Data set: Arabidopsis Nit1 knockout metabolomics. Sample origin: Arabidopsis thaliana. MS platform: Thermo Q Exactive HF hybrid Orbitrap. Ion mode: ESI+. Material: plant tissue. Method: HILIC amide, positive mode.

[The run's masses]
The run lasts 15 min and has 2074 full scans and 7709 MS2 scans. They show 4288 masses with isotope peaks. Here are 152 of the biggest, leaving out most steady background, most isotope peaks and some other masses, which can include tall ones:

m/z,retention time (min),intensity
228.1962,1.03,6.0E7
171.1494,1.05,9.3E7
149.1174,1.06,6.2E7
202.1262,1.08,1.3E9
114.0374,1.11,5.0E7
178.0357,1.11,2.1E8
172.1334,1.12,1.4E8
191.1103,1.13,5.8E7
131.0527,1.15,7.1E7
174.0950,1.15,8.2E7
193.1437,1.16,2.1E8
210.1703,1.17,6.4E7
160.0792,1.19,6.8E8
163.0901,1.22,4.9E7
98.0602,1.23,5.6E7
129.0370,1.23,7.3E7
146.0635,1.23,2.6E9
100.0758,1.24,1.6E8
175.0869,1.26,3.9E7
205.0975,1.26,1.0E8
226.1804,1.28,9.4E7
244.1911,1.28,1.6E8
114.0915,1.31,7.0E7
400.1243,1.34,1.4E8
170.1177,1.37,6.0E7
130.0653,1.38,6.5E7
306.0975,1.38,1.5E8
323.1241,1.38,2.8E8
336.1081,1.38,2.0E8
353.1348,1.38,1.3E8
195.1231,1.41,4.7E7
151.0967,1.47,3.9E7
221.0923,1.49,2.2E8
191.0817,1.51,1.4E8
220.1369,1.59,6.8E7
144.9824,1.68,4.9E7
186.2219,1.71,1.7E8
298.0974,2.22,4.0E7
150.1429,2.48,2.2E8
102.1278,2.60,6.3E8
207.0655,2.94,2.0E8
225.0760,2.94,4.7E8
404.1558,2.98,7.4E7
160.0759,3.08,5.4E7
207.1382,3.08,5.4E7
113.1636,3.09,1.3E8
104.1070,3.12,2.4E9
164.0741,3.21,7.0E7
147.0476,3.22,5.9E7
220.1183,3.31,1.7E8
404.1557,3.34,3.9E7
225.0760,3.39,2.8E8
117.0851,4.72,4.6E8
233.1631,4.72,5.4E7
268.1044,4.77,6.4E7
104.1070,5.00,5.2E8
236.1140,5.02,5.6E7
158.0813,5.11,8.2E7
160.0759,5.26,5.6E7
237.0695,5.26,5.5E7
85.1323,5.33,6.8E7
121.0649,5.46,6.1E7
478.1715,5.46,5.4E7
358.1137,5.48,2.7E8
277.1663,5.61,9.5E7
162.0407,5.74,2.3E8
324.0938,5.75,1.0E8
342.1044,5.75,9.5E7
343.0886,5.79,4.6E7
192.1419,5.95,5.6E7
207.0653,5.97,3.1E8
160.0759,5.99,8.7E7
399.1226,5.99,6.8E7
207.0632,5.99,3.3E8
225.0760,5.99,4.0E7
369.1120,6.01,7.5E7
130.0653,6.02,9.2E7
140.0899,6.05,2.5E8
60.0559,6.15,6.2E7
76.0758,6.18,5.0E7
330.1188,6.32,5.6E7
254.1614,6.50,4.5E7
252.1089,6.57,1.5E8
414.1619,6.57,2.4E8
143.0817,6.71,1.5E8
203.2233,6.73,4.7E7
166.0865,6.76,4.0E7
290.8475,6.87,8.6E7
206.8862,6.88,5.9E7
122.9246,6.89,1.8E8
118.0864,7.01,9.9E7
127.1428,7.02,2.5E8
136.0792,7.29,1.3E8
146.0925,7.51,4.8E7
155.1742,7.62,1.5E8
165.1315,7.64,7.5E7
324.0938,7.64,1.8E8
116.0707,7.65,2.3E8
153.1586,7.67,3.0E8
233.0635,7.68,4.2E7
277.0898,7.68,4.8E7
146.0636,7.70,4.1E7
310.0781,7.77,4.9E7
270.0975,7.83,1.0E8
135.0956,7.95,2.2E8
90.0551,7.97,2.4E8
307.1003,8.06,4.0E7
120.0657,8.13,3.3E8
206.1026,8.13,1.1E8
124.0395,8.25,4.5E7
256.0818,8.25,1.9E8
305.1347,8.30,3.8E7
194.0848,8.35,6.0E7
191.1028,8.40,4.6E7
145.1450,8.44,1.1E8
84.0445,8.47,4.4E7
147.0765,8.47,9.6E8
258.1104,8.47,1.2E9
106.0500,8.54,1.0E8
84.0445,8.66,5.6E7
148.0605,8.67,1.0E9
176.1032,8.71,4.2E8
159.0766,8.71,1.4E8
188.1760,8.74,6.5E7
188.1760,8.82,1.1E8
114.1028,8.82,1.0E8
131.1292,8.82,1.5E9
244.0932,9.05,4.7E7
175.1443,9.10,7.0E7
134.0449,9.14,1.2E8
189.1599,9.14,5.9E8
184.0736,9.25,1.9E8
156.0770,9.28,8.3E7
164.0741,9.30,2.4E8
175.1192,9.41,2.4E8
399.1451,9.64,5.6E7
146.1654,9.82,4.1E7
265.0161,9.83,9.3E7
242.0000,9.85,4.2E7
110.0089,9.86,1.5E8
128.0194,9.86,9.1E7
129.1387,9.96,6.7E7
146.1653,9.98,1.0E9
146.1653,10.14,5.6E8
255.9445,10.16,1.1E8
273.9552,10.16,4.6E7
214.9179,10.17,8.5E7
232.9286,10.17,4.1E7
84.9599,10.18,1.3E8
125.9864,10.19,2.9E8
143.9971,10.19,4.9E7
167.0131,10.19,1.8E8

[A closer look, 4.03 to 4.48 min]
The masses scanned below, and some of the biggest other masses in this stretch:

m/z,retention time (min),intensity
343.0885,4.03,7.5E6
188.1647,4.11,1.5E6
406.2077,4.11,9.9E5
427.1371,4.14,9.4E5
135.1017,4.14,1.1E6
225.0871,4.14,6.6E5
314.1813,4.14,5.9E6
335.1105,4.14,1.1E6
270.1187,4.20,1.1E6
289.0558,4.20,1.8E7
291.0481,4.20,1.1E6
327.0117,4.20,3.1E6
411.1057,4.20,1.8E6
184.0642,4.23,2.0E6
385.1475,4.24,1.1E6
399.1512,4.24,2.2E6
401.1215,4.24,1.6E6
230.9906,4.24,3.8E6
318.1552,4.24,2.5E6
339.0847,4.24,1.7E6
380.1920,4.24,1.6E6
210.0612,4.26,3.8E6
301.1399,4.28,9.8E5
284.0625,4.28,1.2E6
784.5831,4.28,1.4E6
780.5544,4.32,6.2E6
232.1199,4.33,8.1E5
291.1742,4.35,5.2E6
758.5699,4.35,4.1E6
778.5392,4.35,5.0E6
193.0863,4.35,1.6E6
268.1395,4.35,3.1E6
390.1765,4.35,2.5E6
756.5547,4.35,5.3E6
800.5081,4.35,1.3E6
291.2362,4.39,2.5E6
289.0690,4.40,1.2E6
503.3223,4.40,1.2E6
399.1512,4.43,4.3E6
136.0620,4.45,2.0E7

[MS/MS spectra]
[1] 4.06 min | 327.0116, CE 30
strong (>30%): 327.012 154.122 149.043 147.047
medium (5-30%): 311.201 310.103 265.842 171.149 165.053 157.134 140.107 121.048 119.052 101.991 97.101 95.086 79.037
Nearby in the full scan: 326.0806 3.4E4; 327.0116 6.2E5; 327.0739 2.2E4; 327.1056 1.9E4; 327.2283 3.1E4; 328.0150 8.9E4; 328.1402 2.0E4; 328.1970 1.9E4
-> Ion formula C11H12KO9+; adduct and structure open. This ion alone may not settle the call.

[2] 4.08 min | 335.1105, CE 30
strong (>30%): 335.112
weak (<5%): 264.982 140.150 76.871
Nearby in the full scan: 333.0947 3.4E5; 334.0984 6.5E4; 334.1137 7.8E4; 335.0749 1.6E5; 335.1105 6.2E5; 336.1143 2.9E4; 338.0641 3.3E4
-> Ion formula C12H24KO8+; adduct and structure open. This ion alone may not settle the call.

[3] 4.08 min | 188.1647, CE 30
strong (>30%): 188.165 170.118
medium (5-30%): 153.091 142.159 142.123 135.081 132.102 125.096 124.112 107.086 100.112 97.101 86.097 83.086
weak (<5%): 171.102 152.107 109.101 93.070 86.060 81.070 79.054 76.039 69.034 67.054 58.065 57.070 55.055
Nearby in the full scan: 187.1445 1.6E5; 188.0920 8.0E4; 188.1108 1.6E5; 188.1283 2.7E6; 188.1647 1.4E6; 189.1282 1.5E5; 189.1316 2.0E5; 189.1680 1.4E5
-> Ion C10H22NO2+, likely [M+H]+ of C10H21NO2; structure open. (p = 0.97) Class: Carboxylic acids and derivatives. The spectrum may be mixed.
Fragment ions:
- 188.165: precursor
- 142.159: C9H20N+ (loss of CH2O2)
- 142.123: C8H16NO+ (loss of C2H6O)
- 132.102: C6H14NO2+ (loss of C4H8)
- 125.096: C8H13O+
- 124.112: C8H14N+
- 107.086: C8H11+
- 100.112: C6H14N+ (loss of C4H8O2)
- 97.101: C7H13+ (loss of C3H9NO2)
- 86.097: C5H12N+ (loss of C5H10O2)
- 83.086: C6H11+ (loss of C4H11NO2)
- 79.054: C6H7+
- 67.054: C5H7+
- 57.070: C4H9+ (loss of C6H13NO2)

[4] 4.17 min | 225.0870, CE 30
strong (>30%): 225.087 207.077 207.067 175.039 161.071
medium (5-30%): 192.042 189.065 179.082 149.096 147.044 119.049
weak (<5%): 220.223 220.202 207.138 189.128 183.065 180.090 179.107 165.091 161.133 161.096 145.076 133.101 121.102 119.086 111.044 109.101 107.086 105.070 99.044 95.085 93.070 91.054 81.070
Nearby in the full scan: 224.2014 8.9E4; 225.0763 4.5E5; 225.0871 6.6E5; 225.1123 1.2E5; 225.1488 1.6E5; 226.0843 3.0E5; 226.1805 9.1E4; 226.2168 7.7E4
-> Ion C10H13N2O4+, likely [M+H]+ of C10H12N2O4; structure open. (p = 0.83) The spectrum may be mixed.
Fragment ions:
- 225.087: precursor
- 207.077: C10H11N2O3+ (loss of H2O)
- 192.042: C10H8O4+•
- 189.065: C10H9N2O2+ (loss of 2 H2O)
- 179.082: C9H11N2O2+ (loss of CH2O2)
- 161.071: C9H9N2O+ (loss of CH2O2 + H2O)
- 147.044: C9H7O2+ (loss of CH6N2O2)
- 119.049: C8H7O+ (loss of C2H6N2O3)
- 99.044: C5H7O2+ (loss of C5H6N2O2)
Ranked candidates for C10H12N2O4 [M+H]+:
- 3-[5-(2-carboxyethyl)pyrazin-2-yl]propanoic acid, O=C(O)CCc1cnc(CCC(=O)O)cn1, p=35%
- not listed, p=65%

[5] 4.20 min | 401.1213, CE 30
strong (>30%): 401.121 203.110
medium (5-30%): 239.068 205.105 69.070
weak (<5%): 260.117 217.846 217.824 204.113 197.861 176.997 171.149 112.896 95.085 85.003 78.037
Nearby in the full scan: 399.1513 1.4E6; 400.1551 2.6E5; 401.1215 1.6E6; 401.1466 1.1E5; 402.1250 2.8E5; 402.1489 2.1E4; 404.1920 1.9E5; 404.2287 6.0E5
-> Tentative composition C19H22NaO8+. A better scan would help confirm this.

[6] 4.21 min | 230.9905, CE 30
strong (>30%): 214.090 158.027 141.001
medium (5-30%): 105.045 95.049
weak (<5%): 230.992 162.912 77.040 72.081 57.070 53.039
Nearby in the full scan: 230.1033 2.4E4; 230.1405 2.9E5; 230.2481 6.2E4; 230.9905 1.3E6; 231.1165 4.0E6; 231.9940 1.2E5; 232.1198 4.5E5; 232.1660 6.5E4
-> Tentative composition C6H8KO7+. This ion alone may not settle the call. Some main peaks are unassigned, so the spectrum may be mixed. The spectrum may be mixed.

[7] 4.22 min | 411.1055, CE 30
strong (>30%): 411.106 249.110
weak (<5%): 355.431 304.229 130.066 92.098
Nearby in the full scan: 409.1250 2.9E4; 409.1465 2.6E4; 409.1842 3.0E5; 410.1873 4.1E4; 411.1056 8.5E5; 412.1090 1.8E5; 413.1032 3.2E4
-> Ion formula C17H24KO9+; adduct and structure open. This ion alone may not settle the call.

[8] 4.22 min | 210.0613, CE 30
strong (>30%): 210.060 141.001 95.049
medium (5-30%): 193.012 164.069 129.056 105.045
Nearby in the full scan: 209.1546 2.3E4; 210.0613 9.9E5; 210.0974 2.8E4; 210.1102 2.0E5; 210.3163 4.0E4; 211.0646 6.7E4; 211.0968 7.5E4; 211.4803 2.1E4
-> Tentative composition C6H12NO7+. A better scan would help confirm this.

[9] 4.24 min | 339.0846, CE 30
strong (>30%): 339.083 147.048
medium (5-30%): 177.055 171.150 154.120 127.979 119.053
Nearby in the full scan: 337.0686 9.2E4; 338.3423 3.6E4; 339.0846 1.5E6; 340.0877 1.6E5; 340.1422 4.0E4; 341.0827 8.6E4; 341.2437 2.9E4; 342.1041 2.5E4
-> Ion formula C14H20KO7+; adduct and structure open. This ion alone may not settle the call.

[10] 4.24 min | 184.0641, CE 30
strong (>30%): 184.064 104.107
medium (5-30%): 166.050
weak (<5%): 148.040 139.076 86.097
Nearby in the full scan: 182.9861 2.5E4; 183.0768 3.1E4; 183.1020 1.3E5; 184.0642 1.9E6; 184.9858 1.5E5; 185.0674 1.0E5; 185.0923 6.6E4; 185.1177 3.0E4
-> Tentative composition C5H14NO4S+. (p = 0.67). Class: Organic sulfuric acids and derivatives.
Fragment ions:
- 184.064: precursor
- 104.107: C5H14NO+ (loss of SO3)
- 86.097: C5H12N+ (loss of H2O4S)
Ranked candidates for C5H13NO4S [M+H]+:
- choline sulfate, C[N+](C)(C)CCOS(=O)(=O)[O-], p=27%
- CCCNCCOS(=O)(=O)O (in silico), p=9%
- not listed, p=64%

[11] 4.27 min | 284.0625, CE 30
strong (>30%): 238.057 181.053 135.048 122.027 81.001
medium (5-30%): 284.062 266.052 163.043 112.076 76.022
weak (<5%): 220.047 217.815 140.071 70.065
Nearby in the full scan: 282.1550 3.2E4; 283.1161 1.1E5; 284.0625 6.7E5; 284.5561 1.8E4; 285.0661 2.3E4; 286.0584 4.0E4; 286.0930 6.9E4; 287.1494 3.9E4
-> Ion C9H18NO5S2+, likely [M+H]+ of C9H17NO5S2; structure open. (p = 0.98). Class: Carboxylic acids and derivatives.
Fragment ions:
- 284.062: precursor
- 266.052: C9H16NO4S2+ (loss of H2O)
- 238.057: C8H16NO3S2+ (loss of CH2O2)
- 181.053: C6H13O4S+ (loss of C3H5NOS)
- 163.043: C6H11O3S+ (loss of C3H7NO2S)
- 135.048: C5H11O2S+ (loss of C4H7NO3S)
- 122.027: C3H8NO2S+ (loss of C6H10O3S)
- 112.076: C6H10NO+ (loss of C3H8O4S2)
- 81.001: CH5O2S+
- 76.022: C2H6NS+
Ranked candidates for C9H17NO5S2 [M+H]+:
- CS(=O)(=O)CCCCC(=O)NC(CS)C(=O)O (in silico), p=15%
- not listed, p=85%

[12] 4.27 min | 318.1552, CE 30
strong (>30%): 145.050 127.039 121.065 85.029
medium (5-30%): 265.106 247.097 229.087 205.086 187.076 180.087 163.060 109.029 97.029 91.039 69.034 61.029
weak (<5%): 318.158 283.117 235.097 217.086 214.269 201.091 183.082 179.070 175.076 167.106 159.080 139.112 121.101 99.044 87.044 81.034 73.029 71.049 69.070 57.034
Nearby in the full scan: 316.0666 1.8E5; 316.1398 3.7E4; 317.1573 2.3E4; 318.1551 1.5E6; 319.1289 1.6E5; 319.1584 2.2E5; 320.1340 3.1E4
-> Putatively Salidroside (C14H20O7, [M+NH4]+): OCC1OC(OCCc2ccc(O)cc2)C(O)C(O)C1O The isomer 2-[4-(2-hydroxyethyl)phenoxy]-6-(hydroxymethyl)oxane-3,4,5-triol (OCCc1ccc(OC2OC(CO)C(O)C(O)C2O)cc1) fits about as well.
Fragment ions:
- 318.158: precursor
- 247.097: C14H15O4+
- 235.097: C13H15O4+
- 229.087: C14H13O3+
- 217.086: C13H13O3+
- 205.086: C12H13O3+
- 201.091: C13H13O2+
- 187.076: C12H11O2+
- 183.082: C13H11O+
- 175.076: C11H11O2+
- 163.060: C6H11O5+ (loss of C8H13NO2)
- 159.080: C11H11O+
- 145.050: C6H9O4+ (loss of C8H15NO3)
- 127.039: C6H7O3+ (loss of C8H17NO4)
- 121.065: C8H9O+ (loss of C6H15NO6)
- 109.029: C6H5O2+
- 99.044: C5H7O2+
- 97.029: C5H5O2+
- 91.039: C3H7O3+
- 87.044: C4H7O2+
- 85.029: C4H5O2+
- 81.034: C5H5O+
- 73.029: C3H5O2+
- 71.049: C4H7O+
- 69.034: C4H5O+
- 61.029: C2H5O2+
- 57.034: C3H5O+

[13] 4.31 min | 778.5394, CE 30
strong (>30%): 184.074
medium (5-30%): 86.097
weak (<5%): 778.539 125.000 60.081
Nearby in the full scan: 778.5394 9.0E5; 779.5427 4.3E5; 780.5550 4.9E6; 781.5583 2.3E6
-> Tentative composition C42H78NNaO8P+. This ion alone may not settle the call. (p = 0.79).
Fragment ions:
- 778.539: precursor
- 86.097: C5H12N+

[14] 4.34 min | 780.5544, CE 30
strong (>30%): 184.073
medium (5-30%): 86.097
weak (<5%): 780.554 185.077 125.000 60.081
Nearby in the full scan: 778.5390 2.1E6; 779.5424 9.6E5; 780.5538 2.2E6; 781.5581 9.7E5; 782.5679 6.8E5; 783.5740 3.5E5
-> Tentative composition C42H80NNaO8P+. (p = 0.89). Class: Glycerophospholipids. This ion alone may not settle the call.
Fragment ions:
- 780.554: precursor
- 86.097: C5H12N+

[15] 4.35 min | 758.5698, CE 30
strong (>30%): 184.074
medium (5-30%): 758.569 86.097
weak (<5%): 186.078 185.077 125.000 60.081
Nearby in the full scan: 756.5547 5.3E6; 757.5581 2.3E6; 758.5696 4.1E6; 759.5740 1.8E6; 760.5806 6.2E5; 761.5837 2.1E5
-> Lipid: PC 34:2 (C42H80NO8P, [M+H]+). Sum composition; the individual chains are not resolved.
Fragment ions:
- 758.569: precursor
- 184.074: C5H15NO4P+
- 86.097: C5H12N+

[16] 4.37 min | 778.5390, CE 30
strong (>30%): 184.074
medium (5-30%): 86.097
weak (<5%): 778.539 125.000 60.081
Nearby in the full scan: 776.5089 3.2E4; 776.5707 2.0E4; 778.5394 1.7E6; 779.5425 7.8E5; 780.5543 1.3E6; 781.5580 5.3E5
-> Tentative composition C42H78NNaO8P+. This ion alone may not settle the call. (p = 0.83).
Fragment ions:
- 778.539: precursor
- 86.097: C5H12N+

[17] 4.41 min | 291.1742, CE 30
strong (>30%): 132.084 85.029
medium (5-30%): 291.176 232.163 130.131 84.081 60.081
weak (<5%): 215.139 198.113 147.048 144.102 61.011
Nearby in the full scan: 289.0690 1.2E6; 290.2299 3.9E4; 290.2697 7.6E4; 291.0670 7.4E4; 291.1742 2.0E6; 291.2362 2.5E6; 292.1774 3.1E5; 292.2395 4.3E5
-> Ion C13H27N2O3S+, likely [M+H]+ of C13H26N2O3S; structure open. (p = 0.93) Class: Carboxylic acids and derivatives. A better scan would help confirm this. The spectrum may be mixed.
Fragment ions:
- 291.176: precursor
- 132.084: C6H14NS+ (loss of C7H13NO3)
- 85.029: C4H5O2+
- 84.081: C5H10N+
- 60.081: C3H10N+

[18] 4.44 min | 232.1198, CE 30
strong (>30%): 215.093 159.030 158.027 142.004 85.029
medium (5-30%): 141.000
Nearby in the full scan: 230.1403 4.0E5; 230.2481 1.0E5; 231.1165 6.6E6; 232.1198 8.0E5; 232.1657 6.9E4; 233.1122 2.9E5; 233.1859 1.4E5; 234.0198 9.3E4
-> Mass differences fit NH3 to 215.093. By mass alone: 85.029 C4H5O2+. Formula: undetermined. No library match.

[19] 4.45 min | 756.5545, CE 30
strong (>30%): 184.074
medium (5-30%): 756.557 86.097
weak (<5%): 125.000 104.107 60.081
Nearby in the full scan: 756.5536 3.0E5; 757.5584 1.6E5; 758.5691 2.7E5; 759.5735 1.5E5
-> Level 3: PC 34:3 | C42H78NO8P | [M+H]+.
Fragment ions:
- 756.557: precursor
- 184.074: C5H15NO4P+
- 86.097: C5H12N+

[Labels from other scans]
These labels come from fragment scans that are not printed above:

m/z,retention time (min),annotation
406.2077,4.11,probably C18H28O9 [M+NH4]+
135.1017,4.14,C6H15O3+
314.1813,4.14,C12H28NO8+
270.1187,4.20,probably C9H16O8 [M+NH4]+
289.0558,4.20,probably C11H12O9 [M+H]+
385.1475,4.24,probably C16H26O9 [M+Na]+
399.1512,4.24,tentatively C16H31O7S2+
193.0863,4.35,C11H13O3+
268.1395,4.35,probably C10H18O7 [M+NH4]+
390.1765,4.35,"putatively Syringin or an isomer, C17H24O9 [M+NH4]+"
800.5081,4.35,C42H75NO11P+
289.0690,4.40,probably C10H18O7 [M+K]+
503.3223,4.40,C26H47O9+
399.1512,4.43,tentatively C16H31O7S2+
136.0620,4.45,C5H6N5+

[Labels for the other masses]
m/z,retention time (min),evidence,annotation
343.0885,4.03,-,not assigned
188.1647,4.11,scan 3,probably C10H21NO2 [M+H]+ (the spectrum may be mixed)
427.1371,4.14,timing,probably [M+K]+ of the molecule that gives 406.2077 (C18H28O9)
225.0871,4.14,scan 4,probably C10H12N2O4 [M+H]+ (the spectrum may be mixed)
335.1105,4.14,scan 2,probably C12H24KO8+
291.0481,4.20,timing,probably [M+K]+ of the molecule that gives 270.1187 (C9H16O8)
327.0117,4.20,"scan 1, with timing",probably [M+K]+ of the molecule that gives 289.0558 (C11H12O9)
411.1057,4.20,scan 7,probably C17H24KO9+
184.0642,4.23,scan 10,tentatively C5H14NO4S+
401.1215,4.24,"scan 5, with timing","tentatively C19H22NaO8+, though it may just be [M+K]+ of the molecule that gives 385.1475 (C16H26O9)"
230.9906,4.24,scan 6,tentatively C6H8KO7+ (the spectrum may be mixed)
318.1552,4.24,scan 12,"putatively Salidroside or an isomer, C14H20O7 [M+NH4]+"
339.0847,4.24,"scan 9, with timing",probably [M+K]+ of the molecule that gives 318.1552 (putatively Salidroside or an isomer)
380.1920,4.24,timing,probably [M+NH4]+ of the molecule that gives 385.1475 (C16H26O9)
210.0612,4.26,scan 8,tentatively C6H12NO7+
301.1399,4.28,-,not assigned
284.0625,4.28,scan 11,probably C9H17NO5S2 [M+H]+
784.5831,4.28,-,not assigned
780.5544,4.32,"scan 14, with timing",probably [M+Na]+ of the molecule that gives 758.5699 (PC 34:2)
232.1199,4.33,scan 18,not assigned
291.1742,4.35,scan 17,probably C13H26N2O3S [M+H]+ (the spectrum may be mixed)
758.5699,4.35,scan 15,"PC 34:2, C42H80NO8P [M+H]+"
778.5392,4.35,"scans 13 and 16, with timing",probably [M+Na]+ of the molecule that gives 756.5547 (PC 34:3)
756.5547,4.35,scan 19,"PC 34:3, C42H78NO8P [M+H]+"
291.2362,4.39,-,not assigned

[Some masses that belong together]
- At 4.11 min, 2 masses probably come from one molecule, C18H28O9: 406.2077 [M+NH4]+ and 427.1371 [M+K]+.
- At 4.20 min, 2 masses probably come from one molecule, C11H12O9: 289.0558 [M+H]+ and 327.0117 [M+K]+.
- At 4.20 min, 2 masses probably come from one molecule, C9H16O8: 270.1187 [M+NH4]+ and 291.0481 [M+K]+.
- At 4.24 min, 2 masses probably come from one molecule, C16H26O9: 385.1475 [M+Na]+ and 380.1920 [M+NH4]+.
- At 4.24 min, 2 masses probably come from one molecule, putatively Salidroside or an isomer (C14H20O7): 318.1552 [M+NH4]+ and 339.0847 [M+K]+.
- At 4.35 min, 2 masses probably come from one molecule, PC 34:2 (C42H80NO8P): 758.5699 [M+H]+ and 780.5544 [M+Na]+.
- At 4.35 min, 2 masses probably come from one molecule, PC 34:3 (C42H78NO8P): 756.5547 [M+H]+ and 778.5392 [M+Na]+.